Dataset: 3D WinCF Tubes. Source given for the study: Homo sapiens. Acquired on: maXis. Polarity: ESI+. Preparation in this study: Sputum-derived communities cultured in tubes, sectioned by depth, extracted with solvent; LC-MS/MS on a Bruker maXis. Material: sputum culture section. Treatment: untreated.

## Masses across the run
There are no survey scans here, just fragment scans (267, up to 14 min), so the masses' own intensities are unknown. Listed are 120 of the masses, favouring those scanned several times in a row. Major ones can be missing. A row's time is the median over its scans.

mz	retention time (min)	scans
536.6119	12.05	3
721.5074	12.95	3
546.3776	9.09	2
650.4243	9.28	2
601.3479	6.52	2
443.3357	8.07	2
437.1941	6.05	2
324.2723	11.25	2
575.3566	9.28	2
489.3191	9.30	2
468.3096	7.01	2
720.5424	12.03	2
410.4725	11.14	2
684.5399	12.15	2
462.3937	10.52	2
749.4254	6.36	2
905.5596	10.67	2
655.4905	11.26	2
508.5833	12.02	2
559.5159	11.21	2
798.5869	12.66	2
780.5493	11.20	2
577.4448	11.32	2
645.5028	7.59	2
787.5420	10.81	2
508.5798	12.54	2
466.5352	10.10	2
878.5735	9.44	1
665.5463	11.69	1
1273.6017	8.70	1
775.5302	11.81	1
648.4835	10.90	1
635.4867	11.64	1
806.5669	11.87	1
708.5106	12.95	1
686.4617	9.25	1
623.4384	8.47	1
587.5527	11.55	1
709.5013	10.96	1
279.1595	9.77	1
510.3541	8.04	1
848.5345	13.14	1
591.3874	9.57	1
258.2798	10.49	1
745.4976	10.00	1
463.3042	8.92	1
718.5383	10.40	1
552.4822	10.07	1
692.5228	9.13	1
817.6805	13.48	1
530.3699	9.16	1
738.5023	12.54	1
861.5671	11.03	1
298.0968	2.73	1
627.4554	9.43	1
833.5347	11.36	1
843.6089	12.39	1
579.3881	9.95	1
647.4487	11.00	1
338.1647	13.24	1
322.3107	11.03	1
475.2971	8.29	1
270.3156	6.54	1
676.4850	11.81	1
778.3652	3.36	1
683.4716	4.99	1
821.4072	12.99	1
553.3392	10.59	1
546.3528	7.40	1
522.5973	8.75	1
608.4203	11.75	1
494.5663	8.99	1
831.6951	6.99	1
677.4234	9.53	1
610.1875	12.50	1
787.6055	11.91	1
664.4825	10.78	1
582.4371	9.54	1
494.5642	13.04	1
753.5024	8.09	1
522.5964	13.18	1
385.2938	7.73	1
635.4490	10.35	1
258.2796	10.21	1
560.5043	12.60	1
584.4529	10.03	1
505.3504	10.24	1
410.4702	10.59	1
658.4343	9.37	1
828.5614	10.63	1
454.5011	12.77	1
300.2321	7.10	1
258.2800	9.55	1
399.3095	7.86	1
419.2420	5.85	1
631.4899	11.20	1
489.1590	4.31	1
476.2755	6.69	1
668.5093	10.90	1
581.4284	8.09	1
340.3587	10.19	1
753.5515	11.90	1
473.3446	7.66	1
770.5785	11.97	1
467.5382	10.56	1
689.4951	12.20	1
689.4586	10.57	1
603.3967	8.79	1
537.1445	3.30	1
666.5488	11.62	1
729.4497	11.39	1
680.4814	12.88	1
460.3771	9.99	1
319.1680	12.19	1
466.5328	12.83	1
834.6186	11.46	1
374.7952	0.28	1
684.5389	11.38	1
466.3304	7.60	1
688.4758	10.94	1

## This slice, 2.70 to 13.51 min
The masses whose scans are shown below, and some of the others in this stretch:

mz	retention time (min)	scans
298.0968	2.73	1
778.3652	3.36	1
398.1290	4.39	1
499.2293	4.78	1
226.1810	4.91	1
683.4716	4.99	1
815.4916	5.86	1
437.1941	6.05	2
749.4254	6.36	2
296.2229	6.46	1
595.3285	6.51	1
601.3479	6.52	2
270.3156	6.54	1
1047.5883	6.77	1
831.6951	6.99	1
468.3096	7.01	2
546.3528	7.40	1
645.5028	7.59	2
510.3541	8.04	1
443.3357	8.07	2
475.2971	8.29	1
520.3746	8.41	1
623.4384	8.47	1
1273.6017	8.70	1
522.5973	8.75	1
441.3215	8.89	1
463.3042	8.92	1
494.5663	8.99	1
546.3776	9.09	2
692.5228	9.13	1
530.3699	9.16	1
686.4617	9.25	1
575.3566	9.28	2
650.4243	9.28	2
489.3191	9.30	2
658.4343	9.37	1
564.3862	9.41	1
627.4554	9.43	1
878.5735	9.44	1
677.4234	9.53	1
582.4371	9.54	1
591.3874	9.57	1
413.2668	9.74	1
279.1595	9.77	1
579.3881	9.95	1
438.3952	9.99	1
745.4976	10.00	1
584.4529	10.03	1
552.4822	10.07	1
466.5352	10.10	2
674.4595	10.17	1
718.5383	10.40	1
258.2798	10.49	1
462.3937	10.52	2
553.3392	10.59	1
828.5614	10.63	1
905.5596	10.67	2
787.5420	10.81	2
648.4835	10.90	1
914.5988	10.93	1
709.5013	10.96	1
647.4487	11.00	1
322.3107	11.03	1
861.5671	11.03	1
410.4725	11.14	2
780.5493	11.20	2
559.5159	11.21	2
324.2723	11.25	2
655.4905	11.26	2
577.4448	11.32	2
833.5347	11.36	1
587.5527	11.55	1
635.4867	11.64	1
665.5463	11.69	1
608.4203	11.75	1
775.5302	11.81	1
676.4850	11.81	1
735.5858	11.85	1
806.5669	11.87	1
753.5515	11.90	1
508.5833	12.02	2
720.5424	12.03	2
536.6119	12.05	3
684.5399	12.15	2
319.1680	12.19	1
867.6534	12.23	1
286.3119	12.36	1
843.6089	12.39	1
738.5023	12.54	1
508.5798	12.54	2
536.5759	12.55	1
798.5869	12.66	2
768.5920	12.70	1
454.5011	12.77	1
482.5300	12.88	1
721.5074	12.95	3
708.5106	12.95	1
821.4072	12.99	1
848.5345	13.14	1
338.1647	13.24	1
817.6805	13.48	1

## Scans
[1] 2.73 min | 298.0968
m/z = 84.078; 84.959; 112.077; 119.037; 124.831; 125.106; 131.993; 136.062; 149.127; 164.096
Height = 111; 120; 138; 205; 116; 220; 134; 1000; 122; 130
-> Tentative composition C11H16N5O3S+.
Peaks:
- 125.106: C7H13N2+ (C4H3N3O3S lost)
Ranked candidates for C11H15N5O3S [M+H]+:
- 5'-methylthioadenosine, CSCC1OC(n2cnc3c(N)ncnc32)C(O)C1O: 10%
- CC1(n2cnc3c(N)ncnc32)OC(CO)C(O)C1S: 6%
- CSC1C(O)C(CO)OC1n1cnc2c(N)ncnc21: 6%
- none of these: 78%

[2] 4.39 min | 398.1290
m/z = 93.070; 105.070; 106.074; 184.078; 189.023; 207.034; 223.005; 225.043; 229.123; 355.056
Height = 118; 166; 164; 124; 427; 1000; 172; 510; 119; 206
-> Small ions: 105.070 C8H9+, 93.070 C7H9+. No formula scored well. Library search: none.

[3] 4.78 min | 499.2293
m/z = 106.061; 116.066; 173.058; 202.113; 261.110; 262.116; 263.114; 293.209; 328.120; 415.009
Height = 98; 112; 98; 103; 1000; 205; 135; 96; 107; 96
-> Tentative composition C26H36NaO8+.

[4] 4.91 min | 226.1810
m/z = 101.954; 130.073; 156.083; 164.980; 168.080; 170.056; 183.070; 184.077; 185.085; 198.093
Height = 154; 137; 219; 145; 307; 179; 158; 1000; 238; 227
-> No formula scored well. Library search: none.

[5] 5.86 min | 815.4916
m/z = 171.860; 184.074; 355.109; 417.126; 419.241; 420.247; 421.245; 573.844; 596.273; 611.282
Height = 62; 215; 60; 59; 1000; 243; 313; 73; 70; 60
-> Tentative composition C44H72NaO12+.

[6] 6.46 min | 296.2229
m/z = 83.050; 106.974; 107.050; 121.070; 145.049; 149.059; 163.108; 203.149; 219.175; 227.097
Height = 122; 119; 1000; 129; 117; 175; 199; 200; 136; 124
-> Tentative composition C17H30NO3+.
Peaks:
- 83.050: C5H7O+
- 107.050: C7H7O+ (C10H23NO2 lost)
- 149.059: C9H9O2+
- 219.175: C15H23O+ (C2H7NO2 lost)

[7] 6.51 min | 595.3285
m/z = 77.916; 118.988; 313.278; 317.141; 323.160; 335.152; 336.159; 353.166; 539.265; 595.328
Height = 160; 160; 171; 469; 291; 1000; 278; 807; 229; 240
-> Mass differences fit C4H8 to 539.265. No formula scored well. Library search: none.

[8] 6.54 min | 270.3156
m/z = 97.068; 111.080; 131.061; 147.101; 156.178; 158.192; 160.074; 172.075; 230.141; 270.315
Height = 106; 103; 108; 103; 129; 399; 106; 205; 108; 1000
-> Tentative composition C18H40N+. Some main peaks are unassigned, so the spectrum may be mixed.

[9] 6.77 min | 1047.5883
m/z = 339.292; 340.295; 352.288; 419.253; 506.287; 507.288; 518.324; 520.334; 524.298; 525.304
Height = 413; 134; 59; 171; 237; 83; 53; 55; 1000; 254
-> Ion formula C48H93N2O18P2+; adduct and structure open. Another ion of the same compound would help confirm this. Some main peaks are unassigned, so the spectrum may be mixed.

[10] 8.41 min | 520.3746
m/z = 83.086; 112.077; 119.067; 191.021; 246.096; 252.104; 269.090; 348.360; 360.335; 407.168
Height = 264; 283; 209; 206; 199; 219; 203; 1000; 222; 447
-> Small ions: 83.086 C6H11+. No formula scored well. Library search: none.

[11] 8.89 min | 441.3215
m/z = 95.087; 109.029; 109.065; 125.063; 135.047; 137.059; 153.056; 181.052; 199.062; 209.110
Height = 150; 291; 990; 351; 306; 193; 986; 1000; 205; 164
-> Tentative composition C26H41N4O2+. A better scan would help confirm this.
Peaks:
- 109.029: C6H5O2+
- 109.065: C7H9O+
- 137.059: C8H9O2+

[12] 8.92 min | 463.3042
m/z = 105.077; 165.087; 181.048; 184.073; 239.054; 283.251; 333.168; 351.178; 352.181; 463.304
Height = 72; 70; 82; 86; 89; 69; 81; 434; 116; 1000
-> Tentative composition C26H40N4NaO2+. Another ion of the same compound would help confirm this.
Peaks:
- 165.087: C8H14NaO2+
- 181.048: C8H6N4Na+
- 333.168: C18H22N4NaO+ (C8H18O lost)
- 351.178: C18H24N4NaO2+ (C8H16 lost)
- 463.304: C26H40N4NaO2+ (precursor)

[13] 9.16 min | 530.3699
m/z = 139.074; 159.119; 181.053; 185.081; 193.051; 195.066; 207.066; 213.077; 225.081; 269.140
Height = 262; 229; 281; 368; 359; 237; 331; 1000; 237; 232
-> No formula scored well. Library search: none.

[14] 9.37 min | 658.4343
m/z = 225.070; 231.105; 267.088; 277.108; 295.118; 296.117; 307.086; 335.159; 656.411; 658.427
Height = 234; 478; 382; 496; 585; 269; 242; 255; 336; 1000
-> No formula scored well. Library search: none.

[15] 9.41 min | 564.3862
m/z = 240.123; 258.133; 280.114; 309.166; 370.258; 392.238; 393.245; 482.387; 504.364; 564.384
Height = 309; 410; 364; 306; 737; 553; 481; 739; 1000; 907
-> Mass differences fit C2H4O2 to 504.364. No formula scored well. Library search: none.

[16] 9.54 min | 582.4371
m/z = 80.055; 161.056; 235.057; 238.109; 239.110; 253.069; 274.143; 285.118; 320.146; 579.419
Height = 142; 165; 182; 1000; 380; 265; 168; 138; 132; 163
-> No formula scored well. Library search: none.

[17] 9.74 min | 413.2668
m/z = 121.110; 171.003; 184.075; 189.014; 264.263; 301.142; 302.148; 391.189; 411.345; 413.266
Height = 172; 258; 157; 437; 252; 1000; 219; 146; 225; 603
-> [M+Na]+ of C24H38O4; a weak lead is Diisooctyl phthalate, CC(C)CCCCCOC(=O)c1ccccc1C(=O)OCCCCCC(C)C or something close to it.

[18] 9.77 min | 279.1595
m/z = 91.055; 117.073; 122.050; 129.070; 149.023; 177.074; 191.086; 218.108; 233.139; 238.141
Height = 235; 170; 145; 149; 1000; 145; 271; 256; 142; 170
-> Likely formula C16H22O4 ([M+H]+, ion C16H23O4+). Likely class: Benzene and substituted derivatives.
Peaks:
- 91.055: C7H7+ (C9H16O4 lost)
- 129.070: C10H9+ (C6H14O4 lost)
- 149.023: C8H5O3+ (C8H18O lost)
- 191.086: C15H11+
Ranked candidates for C16H22O4 [M+H]+:
- Dibutyl phthalate, CCCCOC(=O)c1ccccc1C(=O)OCCCC: 10%
- 2-[(4S)-2-methylheptan-4-yl]oxycarbonylbenzoic acid, CCCC(CC(C)C)OC(=O)c1ccccc1C(=O)O: 4%
- Diisobutyl phthalate, CC(C)COC(=O)c1ccccc1C(=O)OCC(C)C: 3%
- Octyl hydrogen phthalate, CCCCCCCCOC(=O)c1ccccc1C(=O)O: 3%
- none of these: 80%

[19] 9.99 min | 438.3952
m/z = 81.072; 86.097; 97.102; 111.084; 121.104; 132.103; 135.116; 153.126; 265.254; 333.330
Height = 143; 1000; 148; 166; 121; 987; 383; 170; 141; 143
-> Tentative composition C27H52NO3+.
Peaks:
- 86.097: C5H12N+
- 132.103: C6H14NO2+
- 135.116: C10H15+
- 153.126: C10H17O+
Ranked candidates for C27H48O3 [M+NH4]+:
- Cholestane-3,5,6-triol, CC(C)CCCC(C)C1CCC2C3CC(O)C4(O)CC(O)CCC4(C)C3CCC12C: 18%
- none of these: 82%

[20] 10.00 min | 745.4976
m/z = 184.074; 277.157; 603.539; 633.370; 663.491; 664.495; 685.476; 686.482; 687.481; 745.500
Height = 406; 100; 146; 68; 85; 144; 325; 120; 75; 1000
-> Mass differences fit C2H4O2 to 685.476. No formula scored well. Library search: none.

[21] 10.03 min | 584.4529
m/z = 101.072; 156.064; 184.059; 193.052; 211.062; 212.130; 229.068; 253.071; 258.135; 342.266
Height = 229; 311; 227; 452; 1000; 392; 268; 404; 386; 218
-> Small ions: 101.072 C4H9N2O+. No formula scored well. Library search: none.

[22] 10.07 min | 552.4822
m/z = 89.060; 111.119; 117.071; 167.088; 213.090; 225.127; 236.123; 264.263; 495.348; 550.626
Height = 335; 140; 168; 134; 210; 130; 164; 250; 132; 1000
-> Small ions: 117.071 C9H9+, 89.060 C4H9O2+. No formula scored well. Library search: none.

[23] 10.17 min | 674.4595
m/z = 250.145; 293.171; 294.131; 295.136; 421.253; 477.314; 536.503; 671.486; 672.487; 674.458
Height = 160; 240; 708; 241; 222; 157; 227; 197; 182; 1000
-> No formula scored well. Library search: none.

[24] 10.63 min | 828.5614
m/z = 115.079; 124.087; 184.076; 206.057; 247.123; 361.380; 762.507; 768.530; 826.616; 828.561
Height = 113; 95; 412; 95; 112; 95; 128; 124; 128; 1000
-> No formula scored well. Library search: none.

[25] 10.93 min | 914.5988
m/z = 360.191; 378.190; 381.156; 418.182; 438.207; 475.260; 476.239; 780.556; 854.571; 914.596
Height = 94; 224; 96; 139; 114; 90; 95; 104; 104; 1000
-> Mass differences fit C2H4O2 to 854.571. No formula scored well. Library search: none.

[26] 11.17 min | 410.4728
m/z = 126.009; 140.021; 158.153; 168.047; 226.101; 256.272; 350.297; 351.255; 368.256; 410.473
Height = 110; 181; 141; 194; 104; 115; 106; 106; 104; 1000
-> Tentative composition C28H60N+. A better scan would help confirm this. Some main peaks are unassigned, so the spectrum may be mixed.

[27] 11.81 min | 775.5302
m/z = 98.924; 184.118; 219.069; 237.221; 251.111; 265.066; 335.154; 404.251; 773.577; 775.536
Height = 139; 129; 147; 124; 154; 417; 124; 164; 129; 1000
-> No formula scored well. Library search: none.

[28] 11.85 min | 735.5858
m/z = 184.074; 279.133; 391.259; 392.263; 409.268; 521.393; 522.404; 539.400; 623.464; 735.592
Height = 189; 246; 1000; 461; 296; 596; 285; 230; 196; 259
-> Candidate ion formulas, none certain: C43H79N2O7+ 0.11. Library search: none.

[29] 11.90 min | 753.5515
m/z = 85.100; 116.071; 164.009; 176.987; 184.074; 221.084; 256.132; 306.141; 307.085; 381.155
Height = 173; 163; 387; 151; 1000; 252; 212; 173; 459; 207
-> Tentatively the lipid SM 37:5;O3 (C42H77N2O7P, [M+H]+).
Peaks:
- 85.100: C6H13+
- 116.071: C5H10NO2+
- 164.009: C4H7NO4P+

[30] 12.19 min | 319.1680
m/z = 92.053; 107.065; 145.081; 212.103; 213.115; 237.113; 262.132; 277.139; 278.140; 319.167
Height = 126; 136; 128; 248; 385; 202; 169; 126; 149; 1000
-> Tentative composition C20H24NaO2+. Another ion of the same compound would help confirm this. Some main peaks are unassigned, so the spectrum may be mixed.

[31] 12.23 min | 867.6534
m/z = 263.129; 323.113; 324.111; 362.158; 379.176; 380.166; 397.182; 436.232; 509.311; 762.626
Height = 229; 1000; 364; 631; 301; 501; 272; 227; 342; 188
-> No formula scored well. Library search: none.

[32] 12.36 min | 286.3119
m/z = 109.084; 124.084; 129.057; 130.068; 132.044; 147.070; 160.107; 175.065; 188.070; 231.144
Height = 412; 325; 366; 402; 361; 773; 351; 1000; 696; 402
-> No formula scored well. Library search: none.

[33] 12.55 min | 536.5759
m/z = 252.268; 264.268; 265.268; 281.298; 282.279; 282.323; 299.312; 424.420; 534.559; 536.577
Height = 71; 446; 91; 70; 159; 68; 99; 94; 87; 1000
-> Tentative composition C36H74NO+. A better scan would help confirm this.

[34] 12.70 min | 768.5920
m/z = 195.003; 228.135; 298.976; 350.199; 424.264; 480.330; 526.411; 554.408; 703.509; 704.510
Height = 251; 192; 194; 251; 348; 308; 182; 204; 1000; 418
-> No formula scored well. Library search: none.

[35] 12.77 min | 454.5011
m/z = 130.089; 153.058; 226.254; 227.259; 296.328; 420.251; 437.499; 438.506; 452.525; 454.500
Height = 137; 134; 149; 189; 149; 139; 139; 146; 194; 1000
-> Tentative composition C30H64NO+. A better scan would help confirm this. Some main peaks are unassigned, so the spectrum may be mixed.

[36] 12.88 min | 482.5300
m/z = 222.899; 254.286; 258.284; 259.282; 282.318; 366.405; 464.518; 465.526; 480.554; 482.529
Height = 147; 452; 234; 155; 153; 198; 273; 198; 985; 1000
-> Mass differences fit H2O to 464.518. No formula scored well. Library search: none.

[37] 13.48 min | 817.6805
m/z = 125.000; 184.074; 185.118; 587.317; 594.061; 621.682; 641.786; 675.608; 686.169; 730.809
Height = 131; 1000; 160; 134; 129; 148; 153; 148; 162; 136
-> Tentatively the lipid PC O-38:2 (C46H90NO7P, [M+NH4]+).

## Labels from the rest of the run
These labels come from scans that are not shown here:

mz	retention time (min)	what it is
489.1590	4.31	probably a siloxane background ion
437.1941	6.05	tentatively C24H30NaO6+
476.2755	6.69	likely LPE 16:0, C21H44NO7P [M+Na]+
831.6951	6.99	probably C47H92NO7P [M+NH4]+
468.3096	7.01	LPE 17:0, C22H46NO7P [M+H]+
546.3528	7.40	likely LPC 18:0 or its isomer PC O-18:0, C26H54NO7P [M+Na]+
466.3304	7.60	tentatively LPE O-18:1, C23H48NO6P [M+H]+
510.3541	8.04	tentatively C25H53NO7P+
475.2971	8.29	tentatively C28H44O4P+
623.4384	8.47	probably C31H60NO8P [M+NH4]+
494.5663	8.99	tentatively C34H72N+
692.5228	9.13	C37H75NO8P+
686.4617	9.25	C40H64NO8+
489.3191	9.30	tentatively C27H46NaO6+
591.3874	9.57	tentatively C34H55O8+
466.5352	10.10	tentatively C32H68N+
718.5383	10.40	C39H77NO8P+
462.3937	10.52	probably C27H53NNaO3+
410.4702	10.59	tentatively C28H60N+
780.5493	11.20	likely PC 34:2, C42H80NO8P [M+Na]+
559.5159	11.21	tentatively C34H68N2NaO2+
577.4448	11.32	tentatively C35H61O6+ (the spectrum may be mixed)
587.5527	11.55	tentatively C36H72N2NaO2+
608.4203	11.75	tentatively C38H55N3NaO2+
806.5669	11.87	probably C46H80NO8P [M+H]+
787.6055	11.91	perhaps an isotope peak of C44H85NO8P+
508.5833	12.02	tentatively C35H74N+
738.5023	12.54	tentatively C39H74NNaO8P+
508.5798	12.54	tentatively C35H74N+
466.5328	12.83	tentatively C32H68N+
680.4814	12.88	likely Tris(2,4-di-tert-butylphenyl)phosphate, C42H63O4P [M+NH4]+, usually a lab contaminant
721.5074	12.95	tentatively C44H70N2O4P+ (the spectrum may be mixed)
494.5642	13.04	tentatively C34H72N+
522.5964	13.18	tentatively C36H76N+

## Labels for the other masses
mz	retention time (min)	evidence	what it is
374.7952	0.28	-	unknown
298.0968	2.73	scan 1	tentatively C11H16N5O3S+
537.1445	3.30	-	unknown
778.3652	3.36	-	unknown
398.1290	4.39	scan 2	unknown
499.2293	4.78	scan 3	tentatively C26H36NaO8+
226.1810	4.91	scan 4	unknown
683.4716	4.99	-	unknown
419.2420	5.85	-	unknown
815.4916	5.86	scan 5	tentatively C44H72NaO12+
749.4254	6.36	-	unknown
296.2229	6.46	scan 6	tentatively C17H30NO3+
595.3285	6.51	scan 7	unknown
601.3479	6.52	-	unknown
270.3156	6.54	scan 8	tentatively C18H40N+ (the spectrum may be mixed)
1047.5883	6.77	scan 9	probably C48H93N2O18P2+ (the spectrum may be mixed)
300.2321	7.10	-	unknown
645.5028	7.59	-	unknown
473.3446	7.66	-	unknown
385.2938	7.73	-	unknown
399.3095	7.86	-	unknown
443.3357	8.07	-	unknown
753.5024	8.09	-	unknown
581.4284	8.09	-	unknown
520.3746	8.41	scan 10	unknown
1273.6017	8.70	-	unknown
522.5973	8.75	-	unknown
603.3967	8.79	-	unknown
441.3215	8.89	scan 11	tentatively C26H41N4O2+
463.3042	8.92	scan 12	tentatively C26H40N4NaO2+
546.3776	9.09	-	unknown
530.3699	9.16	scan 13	unknown
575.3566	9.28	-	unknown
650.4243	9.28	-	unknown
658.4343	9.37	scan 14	unknown
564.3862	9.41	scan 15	unknown
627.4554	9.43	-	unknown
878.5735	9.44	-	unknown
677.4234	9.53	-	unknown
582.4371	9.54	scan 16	unknown
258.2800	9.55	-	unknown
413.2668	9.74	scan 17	tentatively Diisooctyl phthalate or an isomer, C24H38O4 [M+Na]+, usually a lab contaminant
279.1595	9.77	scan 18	probably C16H22O4 [M+H]+
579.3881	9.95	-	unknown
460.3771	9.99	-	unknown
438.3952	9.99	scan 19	tentatively C27H52NO3+
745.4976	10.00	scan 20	unknown
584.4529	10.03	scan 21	unknown
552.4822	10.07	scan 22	unknown
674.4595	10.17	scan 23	unknown
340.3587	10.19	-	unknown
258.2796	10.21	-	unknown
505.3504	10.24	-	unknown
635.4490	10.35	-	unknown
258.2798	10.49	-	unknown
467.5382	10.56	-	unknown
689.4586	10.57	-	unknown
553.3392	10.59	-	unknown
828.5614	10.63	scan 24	unknown
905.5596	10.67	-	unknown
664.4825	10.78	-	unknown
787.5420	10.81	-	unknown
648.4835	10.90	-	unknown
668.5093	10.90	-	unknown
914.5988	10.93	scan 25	unknown
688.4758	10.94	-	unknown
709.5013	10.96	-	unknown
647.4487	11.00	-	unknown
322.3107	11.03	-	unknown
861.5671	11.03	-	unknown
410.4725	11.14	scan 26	tentatively C28H60N+ (the spectrum may be mixed)
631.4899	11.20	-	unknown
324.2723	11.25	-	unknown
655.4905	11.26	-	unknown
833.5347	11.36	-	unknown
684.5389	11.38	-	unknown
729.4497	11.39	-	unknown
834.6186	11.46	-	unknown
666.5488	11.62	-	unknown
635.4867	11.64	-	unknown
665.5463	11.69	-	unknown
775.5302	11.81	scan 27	unknown
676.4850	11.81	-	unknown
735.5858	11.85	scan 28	unknown
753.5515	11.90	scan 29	tentatively SM 37:5;O3, C42H77N2O7P [M+H]+
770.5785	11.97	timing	probably [M+NH4]+ of the molecule that gives 753.5515 (tentatively SM 37:5;O3)
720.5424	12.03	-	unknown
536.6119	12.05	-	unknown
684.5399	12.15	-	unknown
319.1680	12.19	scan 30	tentatively C20H24NaO2+ (the spectrum may be mixed)
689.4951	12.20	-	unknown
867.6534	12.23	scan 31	unknown
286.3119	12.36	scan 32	unknown
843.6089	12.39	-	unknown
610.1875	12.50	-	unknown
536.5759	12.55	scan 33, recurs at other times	tentatively C36H74NO+ (perhaps background, or a peak's tail)
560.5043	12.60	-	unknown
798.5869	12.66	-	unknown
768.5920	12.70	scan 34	unknown
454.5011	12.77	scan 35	tentatively C30H64NO+ (the spectrum may be mixed)
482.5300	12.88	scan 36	unknown
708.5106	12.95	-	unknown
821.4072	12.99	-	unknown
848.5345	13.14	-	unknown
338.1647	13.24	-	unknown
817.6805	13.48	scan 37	tentatively PC O-38:2, C46H90NO7P [M+NH4]+

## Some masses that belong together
- At 11.90 min, 2 masses probably come from one molecule, tentatively SM 37:5;O3 (C42H77N2O7P): 753.5515 [M+H]+ and 770.5785 [M+NH4]+.